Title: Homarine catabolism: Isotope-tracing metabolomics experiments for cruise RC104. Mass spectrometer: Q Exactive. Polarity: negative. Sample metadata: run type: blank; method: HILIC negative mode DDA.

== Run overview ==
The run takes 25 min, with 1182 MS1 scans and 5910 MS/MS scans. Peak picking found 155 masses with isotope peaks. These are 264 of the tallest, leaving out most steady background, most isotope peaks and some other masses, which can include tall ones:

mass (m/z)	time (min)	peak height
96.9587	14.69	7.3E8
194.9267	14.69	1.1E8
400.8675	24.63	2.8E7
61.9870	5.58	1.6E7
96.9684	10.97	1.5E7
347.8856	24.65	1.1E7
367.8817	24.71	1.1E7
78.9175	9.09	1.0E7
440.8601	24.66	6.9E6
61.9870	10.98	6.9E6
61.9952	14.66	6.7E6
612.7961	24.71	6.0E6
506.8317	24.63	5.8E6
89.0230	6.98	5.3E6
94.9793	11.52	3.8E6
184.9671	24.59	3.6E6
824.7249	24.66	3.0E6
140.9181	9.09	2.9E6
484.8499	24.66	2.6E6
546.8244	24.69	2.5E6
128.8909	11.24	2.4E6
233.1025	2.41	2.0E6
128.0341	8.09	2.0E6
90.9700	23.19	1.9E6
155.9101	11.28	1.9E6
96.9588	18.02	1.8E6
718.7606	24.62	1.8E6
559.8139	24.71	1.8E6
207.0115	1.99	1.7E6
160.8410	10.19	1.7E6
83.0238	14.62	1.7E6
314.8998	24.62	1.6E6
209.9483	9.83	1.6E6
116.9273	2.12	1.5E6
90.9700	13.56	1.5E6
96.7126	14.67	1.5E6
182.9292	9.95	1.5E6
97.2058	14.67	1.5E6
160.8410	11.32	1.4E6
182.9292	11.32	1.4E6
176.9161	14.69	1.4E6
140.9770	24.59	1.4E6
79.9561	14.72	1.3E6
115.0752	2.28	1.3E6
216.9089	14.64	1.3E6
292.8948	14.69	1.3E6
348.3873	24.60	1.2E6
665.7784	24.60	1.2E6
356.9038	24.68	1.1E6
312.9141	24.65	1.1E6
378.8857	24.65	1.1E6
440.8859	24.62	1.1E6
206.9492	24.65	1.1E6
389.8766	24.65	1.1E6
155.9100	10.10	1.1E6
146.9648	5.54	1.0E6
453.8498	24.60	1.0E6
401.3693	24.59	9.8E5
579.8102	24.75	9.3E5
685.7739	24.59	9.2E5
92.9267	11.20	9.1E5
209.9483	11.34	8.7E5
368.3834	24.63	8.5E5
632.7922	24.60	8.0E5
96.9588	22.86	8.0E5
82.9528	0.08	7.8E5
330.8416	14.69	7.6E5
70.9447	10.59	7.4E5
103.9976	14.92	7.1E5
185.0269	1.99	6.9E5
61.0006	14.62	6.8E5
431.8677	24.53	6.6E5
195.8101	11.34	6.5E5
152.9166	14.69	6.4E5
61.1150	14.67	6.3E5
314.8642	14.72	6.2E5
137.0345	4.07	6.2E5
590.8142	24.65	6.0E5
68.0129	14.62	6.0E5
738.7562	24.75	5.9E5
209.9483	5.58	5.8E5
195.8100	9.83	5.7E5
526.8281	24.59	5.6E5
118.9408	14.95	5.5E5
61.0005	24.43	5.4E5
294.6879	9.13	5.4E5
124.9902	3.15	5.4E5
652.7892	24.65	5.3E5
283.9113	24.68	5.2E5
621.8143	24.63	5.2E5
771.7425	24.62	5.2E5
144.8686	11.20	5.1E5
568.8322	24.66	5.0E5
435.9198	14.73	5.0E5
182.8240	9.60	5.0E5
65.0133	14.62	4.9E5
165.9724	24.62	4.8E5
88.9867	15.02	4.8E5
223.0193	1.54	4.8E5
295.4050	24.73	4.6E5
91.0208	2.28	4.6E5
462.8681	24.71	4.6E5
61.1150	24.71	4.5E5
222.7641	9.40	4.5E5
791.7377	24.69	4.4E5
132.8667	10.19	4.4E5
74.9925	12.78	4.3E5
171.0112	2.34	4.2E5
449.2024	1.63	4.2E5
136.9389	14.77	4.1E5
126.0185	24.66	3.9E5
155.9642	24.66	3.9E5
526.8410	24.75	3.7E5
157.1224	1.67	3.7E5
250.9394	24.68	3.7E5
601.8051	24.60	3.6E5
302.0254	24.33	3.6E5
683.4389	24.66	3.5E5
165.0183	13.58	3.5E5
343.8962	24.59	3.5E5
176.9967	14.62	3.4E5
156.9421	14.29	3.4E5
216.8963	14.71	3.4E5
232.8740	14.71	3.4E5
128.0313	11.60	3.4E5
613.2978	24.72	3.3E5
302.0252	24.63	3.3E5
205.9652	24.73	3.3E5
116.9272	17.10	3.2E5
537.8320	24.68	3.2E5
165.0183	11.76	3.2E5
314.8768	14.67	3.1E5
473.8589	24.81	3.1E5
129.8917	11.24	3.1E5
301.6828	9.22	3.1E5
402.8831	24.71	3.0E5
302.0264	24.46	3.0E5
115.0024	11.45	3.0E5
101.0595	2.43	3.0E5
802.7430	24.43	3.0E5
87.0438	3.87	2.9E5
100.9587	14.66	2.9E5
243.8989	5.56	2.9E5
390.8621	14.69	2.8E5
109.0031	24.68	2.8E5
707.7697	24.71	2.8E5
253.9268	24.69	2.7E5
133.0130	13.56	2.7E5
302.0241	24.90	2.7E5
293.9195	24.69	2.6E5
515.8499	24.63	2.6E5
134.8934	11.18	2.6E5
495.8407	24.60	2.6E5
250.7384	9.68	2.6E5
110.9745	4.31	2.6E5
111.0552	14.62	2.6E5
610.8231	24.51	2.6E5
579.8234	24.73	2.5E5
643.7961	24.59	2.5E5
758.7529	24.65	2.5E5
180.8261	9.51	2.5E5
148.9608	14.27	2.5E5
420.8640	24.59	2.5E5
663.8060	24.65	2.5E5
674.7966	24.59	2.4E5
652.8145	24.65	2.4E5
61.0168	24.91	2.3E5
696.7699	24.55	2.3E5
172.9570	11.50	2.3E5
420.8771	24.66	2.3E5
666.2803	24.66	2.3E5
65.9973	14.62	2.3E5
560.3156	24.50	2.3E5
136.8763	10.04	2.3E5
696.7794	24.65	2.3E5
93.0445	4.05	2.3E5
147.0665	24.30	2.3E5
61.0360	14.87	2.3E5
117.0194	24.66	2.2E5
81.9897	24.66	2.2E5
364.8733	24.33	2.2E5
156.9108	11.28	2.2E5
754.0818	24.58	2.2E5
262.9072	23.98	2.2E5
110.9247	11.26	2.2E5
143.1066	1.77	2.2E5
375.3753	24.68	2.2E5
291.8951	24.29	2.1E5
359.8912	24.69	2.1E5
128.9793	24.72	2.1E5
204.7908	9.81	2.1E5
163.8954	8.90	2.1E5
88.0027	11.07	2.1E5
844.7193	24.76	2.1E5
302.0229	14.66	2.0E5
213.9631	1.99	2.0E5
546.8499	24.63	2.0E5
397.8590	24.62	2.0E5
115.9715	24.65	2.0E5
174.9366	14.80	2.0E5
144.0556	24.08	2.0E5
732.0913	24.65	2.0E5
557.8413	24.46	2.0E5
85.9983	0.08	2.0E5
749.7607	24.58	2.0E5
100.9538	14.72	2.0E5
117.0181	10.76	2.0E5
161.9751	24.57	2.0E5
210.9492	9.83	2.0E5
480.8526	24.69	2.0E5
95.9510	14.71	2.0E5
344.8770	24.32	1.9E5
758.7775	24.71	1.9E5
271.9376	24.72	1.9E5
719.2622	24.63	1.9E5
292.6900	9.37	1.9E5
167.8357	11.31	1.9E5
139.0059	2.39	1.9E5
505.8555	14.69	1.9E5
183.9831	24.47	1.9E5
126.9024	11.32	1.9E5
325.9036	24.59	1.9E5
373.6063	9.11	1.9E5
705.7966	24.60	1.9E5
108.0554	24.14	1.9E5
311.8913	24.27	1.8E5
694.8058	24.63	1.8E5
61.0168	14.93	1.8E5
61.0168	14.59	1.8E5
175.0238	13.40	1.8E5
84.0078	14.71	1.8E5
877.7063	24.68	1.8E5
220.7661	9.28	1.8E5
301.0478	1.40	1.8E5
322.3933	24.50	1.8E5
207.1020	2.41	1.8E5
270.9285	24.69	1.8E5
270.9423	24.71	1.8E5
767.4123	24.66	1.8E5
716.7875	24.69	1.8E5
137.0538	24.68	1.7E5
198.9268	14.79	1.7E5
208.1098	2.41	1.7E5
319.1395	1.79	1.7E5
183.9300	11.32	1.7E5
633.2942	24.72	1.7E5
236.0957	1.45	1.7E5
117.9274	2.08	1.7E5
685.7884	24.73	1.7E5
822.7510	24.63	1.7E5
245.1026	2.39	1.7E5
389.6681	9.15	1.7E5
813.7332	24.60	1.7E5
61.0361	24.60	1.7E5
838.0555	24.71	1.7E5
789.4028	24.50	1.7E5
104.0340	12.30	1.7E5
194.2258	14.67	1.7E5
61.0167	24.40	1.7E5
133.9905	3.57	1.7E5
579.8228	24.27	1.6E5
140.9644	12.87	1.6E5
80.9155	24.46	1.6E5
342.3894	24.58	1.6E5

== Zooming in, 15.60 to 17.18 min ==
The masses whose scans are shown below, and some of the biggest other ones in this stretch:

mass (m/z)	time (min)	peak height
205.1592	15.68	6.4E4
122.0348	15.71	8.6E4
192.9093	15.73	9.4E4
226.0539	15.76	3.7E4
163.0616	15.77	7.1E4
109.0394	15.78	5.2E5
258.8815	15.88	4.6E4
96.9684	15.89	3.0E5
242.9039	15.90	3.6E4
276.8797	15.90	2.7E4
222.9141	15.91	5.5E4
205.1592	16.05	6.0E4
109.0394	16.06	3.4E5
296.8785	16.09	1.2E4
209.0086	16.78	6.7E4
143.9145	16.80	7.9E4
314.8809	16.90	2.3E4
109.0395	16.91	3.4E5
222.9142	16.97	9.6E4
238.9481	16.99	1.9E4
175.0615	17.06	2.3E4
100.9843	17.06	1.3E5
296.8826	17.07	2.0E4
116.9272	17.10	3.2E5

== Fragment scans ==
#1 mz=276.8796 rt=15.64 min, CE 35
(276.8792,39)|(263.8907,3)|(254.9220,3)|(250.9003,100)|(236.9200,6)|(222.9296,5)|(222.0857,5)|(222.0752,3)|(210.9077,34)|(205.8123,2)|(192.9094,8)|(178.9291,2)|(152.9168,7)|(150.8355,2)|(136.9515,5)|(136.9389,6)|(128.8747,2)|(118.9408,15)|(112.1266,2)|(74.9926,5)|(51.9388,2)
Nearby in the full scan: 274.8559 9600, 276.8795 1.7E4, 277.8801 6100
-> Reads as inorganic or metal-containing ion.

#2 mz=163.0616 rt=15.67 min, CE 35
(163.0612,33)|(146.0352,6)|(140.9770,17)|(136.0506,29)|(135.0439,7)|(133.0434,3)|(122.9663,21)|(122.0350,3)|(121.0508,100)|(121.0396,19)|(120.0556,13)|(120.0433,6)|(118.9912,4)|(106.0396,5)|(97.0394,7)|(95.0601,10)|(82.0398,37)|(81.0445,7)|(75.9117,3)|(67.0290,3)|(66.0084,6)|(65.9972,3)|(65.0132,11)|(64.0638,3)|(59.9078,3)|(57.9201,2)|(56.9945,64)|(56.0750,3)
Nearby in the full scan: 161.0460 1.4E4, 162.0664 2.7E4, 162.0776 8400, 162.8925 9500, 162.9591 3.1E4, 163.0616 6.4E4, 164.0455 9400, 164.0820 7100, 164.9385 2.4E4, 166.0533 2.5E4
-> Best ion formula, uncertain: C7H7N4O-. This ion alone may not settle the call.

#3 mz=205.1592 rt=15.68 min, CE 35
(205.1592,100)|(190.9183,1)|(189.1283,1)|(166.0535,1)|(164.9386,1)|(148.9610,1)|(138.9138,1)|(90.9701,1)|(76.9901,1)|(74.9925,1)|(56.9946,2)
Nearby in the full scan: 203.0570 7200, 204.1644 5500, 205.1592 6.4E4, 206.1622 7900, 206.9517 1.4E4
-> Best ion formula, uncertain: C14H21O-. This scan alone may not settle the call.

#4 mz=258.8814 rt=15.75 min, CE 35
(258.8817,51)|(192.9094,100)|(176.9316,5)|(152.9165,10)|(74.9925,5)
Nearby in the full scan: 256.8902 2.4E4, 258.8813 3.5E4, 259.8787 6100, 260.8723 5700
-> Reads as inorganic or metal-containing ion.

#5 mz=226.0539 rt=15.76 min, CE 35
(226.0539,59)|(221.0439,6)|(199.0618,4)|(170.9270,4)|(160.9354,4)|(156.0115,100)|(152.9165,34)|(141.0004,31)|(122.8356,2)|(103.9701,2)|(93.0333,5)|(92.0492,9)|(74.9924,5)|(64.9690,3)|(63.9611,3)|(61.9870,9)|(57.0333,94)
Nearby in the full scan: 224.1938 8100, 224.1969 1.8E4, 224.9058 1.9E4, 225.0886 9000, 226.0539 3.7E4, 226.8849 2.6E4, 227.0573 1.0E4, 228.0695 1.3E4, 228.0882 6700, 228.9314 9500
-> Best ion formula, uncertain: C10H12NO3S-. The call may need more than this one scan.

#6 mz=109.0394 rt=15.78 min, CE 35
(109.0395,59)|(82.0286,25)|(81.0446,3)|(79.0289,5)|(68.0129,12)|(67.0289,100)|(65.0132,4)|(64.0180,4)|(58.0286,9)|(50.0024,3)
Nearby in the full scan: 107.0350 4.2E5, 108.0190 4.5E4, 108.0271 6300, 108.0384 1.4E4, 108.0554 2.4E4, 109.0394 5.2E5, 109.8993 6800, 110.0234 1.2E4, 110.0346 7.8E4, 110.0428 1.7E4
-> Precursor loses HCN to 82.0286, C2H2O to 67.0289.

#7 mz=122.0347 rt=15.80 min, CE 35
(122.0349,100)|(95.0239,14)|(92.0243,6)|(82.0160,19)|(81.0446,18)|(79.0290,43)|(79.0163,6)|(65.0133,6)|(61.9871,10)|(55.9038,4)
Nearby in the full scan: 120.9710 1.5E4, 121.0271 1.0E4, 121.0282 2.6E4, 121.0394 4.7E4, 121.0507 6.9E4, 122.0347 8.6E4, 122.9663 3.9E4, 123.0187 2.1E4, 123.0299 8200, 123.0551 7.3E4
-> Precursor loses HCN to 95.0239, CH2O to 92.0243, HNCO to 79.0290.

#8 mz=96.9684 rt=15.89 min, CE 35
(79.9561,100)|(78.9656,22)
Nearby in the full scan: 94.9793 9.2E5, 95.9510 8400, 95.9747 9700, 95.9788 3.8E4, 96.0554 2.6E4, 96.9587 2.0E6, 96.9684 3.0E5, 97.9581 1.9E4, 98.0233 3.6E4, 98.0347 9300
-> Reads as inorganic or metal-containing ion. This scan alone may not settle the call. The spectrum may be mixed.

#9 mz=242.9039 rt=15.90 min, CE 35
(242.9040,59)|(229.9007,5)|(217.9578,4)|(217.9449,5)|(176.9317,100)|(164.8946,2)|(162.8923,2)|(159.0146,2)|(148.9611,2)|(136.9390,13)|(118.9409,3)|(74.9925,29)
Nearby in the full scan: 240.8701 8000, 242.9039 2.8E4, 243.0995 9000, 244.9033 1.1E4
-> Reads as inorganic or metal-containing ion.

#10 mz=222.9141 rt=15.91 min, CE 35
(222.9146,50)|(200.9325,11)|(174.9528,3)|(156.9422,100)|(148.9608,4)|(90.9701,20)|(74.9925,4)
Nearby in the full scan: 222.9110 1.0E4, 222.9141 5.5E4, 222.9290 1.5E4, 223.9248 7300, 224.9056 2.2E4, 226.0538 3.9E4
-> Reads as inorganic or metal-containing ion.

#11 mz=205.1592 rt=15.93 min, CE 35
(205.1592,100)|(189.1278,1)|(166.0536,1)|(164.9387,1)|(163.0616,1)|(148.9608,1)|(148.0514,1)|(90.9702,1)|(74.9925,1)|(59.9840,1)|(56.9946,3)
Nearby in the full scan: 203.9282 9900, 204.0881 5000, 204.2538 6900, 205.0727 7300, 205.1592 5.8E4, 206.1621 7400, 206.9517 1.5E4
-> Best ion formula, uncertain: C14H21O-. This scan alone may not settle the call.

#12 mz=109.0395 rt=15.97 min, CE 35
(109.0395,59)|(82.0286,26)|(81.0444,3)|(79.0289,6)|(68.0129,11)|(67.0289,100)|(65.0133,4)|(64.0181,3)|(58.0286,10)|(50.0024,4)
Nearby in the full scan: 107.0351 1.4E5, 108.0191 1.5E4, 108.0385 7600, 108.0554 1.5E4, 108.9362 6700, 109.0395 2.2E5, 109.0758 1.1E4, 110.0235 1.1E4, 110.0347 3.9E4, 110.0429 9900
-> Precursor loses HCN to 82.0286, C2H2O to 67.0289.

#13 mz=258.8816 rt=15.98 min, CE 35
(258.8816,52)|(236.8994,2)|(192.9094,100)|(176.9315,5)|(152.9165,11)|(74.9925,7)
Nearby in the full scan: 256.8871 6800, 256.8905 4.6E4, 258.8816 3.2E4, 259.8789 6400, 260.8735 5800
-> Reads as inorganic or metal-containing ion.

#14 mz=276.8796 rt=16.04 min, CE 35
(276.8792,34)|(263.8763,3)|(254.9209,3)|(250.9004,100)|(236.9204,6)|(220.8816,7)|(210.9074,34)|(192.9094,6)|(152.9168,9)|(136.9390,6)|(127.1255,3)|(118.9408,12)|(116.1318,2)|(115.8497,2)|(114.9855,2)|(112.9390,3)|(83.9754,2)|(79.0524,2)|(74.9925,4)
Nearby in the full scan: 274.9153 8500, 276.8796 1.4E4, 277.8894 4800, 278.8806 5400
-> Reads as inorganic or metal-containing ion.

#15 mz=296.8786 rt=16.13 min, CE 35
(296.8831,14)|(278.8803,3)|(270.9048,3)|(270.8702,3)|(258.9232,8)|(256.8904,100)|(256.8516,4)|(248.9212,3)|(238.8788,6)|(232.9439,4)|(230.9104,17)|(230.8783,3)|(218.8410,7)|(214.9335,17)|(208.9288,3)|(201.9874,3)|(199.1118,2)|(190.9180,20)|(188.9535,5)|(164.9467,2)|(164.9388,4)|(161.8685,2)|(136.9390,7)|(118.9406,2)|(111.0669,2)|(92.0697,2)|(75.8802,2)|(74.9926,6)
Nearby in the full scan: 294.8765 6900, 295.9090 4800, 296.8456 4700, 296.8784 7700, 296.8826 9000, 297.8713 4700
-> Reads as inorganic or metal-containing ion. The spectrum may be mixed.

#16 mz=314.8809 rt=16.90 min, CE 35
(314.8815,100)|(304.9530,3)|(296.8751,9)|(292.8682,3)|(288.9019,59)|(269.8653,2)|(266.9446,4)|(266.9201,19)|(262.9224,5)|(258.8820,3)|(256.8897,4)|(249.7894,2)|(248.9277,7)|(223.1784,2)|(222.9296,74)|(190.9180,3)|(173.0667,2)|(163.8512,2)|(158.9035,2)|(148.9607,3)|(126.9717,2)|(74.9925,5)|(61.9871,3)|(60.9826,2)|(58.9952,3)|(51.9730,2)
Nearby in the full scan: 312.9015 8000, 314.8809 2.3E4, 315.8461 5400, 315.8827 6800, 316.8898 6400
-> Reads as inorganic or metal-containing ion. This scan alone may not settle the call.

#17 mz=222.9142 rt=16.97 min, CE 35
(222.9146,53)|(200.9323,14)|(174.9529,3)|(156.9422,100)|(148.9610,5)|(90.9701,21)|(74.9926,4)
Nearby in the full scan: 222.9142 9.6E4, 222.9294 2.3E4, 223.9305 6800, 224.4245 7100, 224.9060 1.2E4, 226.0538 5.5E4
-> Reads as inorganic or metal-containing ion.

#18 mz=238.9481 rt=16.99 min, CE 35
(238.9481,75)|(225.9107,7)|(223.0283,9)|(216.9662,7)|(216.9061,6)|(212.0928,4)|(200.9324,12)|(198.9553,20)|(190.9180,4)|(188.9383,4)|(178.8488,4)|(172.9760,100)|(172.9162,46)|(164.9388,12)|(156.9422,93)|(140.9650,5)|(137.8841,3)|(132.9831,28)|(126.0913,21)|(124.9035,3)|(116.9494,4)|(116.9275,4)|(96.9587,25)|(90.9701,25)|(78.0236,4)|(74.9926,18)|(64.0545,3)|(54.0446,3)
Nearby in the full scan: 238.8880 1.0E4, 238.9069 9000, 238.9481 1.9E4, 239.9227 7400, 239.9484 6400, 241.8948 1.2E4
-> Reads as inorganic or metal-containing ion. The spectrum may be mixed.

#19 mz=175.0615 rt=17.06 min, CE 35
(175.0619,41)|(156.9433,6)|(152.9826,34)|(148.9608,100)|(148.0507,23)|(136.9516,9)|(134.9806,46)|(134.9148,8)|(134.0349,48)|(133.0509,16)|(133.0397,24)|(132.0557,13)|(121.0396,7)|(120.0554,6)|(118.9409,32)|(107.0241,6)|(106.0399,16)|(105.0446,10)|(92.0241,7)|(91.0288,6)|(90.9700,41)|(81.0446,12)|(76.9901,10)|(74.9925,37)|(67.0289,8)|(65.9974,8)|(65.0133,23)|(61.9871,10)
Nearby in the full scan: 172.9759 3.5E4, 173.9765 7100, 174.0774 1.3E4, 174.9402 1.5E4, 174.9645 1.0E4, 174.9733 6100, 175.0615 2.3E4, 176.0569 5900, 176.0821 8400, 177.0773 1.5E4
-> Best ion formula, uncertain: C7H11O5-. This scan alone may not settle the call. Much of the strong signal is not assigned to this ion. The spectrum may be mixed.

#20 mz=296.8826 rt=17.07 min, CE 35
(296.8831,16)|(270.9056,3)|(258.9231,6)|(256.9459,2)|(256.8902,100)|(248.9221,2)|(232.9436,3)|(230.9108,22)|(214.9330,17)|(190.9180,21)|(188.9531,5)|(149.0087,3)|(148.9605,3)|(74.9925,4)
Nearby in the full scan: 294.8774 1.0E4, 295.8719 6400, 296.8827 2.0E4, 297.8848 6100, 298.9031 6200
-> Reads as inorganic or metal-containing ion.

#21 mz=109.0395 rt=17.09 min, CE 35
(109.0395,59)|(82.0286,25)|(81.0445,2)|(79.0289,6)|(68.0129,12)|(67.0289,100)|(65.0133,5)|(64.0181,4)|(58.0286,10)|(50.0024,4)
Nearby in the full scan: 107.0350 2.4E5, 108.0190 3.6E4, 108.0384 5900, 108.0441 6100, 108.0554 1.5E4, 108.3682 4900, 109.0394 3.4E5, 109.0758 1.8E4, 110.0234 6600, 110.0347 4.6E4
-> Precursor loses HCN to 82.0286, C2H2O to 67.0289.

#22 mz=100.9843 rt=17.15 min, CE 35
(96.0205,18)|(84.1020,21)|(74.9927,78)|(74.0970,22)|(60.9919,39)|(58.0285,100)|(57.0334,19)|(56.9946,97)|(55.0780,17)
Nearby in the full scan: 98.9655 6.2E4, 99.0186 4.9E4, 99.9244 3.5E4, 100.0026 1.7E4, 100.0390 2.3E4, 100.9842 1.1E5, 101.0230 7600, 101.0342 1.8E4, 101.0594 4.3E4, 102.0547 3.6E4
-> Precursor loses CO2 to 56.9946.

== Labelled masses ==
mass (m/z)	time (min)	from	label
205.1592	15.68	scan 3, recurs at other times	tentatively C14H21O- (perhaps background, or a peak's tail)
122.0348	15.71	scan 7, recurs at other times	unassigned (perhaps background, or a peak's tail)
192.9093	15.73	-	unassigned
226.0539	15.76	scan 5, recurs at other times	tentatively C10H12NO3S- (perhaps background, or a peak's tail)
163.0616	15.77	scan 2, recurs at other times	tentatively C7H7N4O- (perhaps background, or a peak's tail)
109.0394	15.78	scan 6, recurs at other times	unassigned (perhaps background, or a peak's tail)
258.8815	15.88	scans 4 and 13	probably an inorganic or metal-containing ion
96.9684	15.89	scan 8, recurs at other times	probably an inorganic or metal-containing ion (perhaps background, or a peak's tail)
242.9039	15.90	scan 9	probably an inorganic or metal-containing ion
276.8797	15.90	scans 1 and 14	probably an inorganic or metal-containing ion
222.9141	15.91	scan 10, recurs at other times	probably an inorganic or metal-containing ion (perhaps background, or a peak's tail)
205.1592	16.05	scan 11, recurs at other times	tentatively C14H21O- (perhaps background, or a peak's tail)
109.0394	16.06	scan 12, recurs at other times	unassigned (perhaps background, or a peak's tail)
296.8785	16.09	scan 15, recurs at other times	probably an inorganic or metal-containing ion (perhaps background, or a peak's tail)
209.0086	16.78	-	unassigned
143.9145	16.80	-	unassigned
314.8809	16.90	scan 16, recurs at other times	probably an inorganic or metal-containing ion (perhaps background, or a peak's tail)
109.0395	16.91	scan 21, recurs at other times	unassigned (perhaps background, or a peak's tail)
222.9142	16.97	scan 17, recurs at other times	probably an inorganic or metal-containing ion (perhaps background, or a peak's tail)
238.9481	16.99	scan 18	probably an inorganic or metal-containing ion
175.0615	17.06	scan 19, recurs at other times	tentatively C7H11O5- (the spectrum may be mixed) (perhaps background, or a peak's tail)
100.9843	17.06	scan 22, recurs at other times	unassigned (perhaps background, or a peak's tail)
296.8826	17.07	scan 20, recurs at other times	probably an inorganic or metal-containing ion (perhaps background, or a peak's tail)
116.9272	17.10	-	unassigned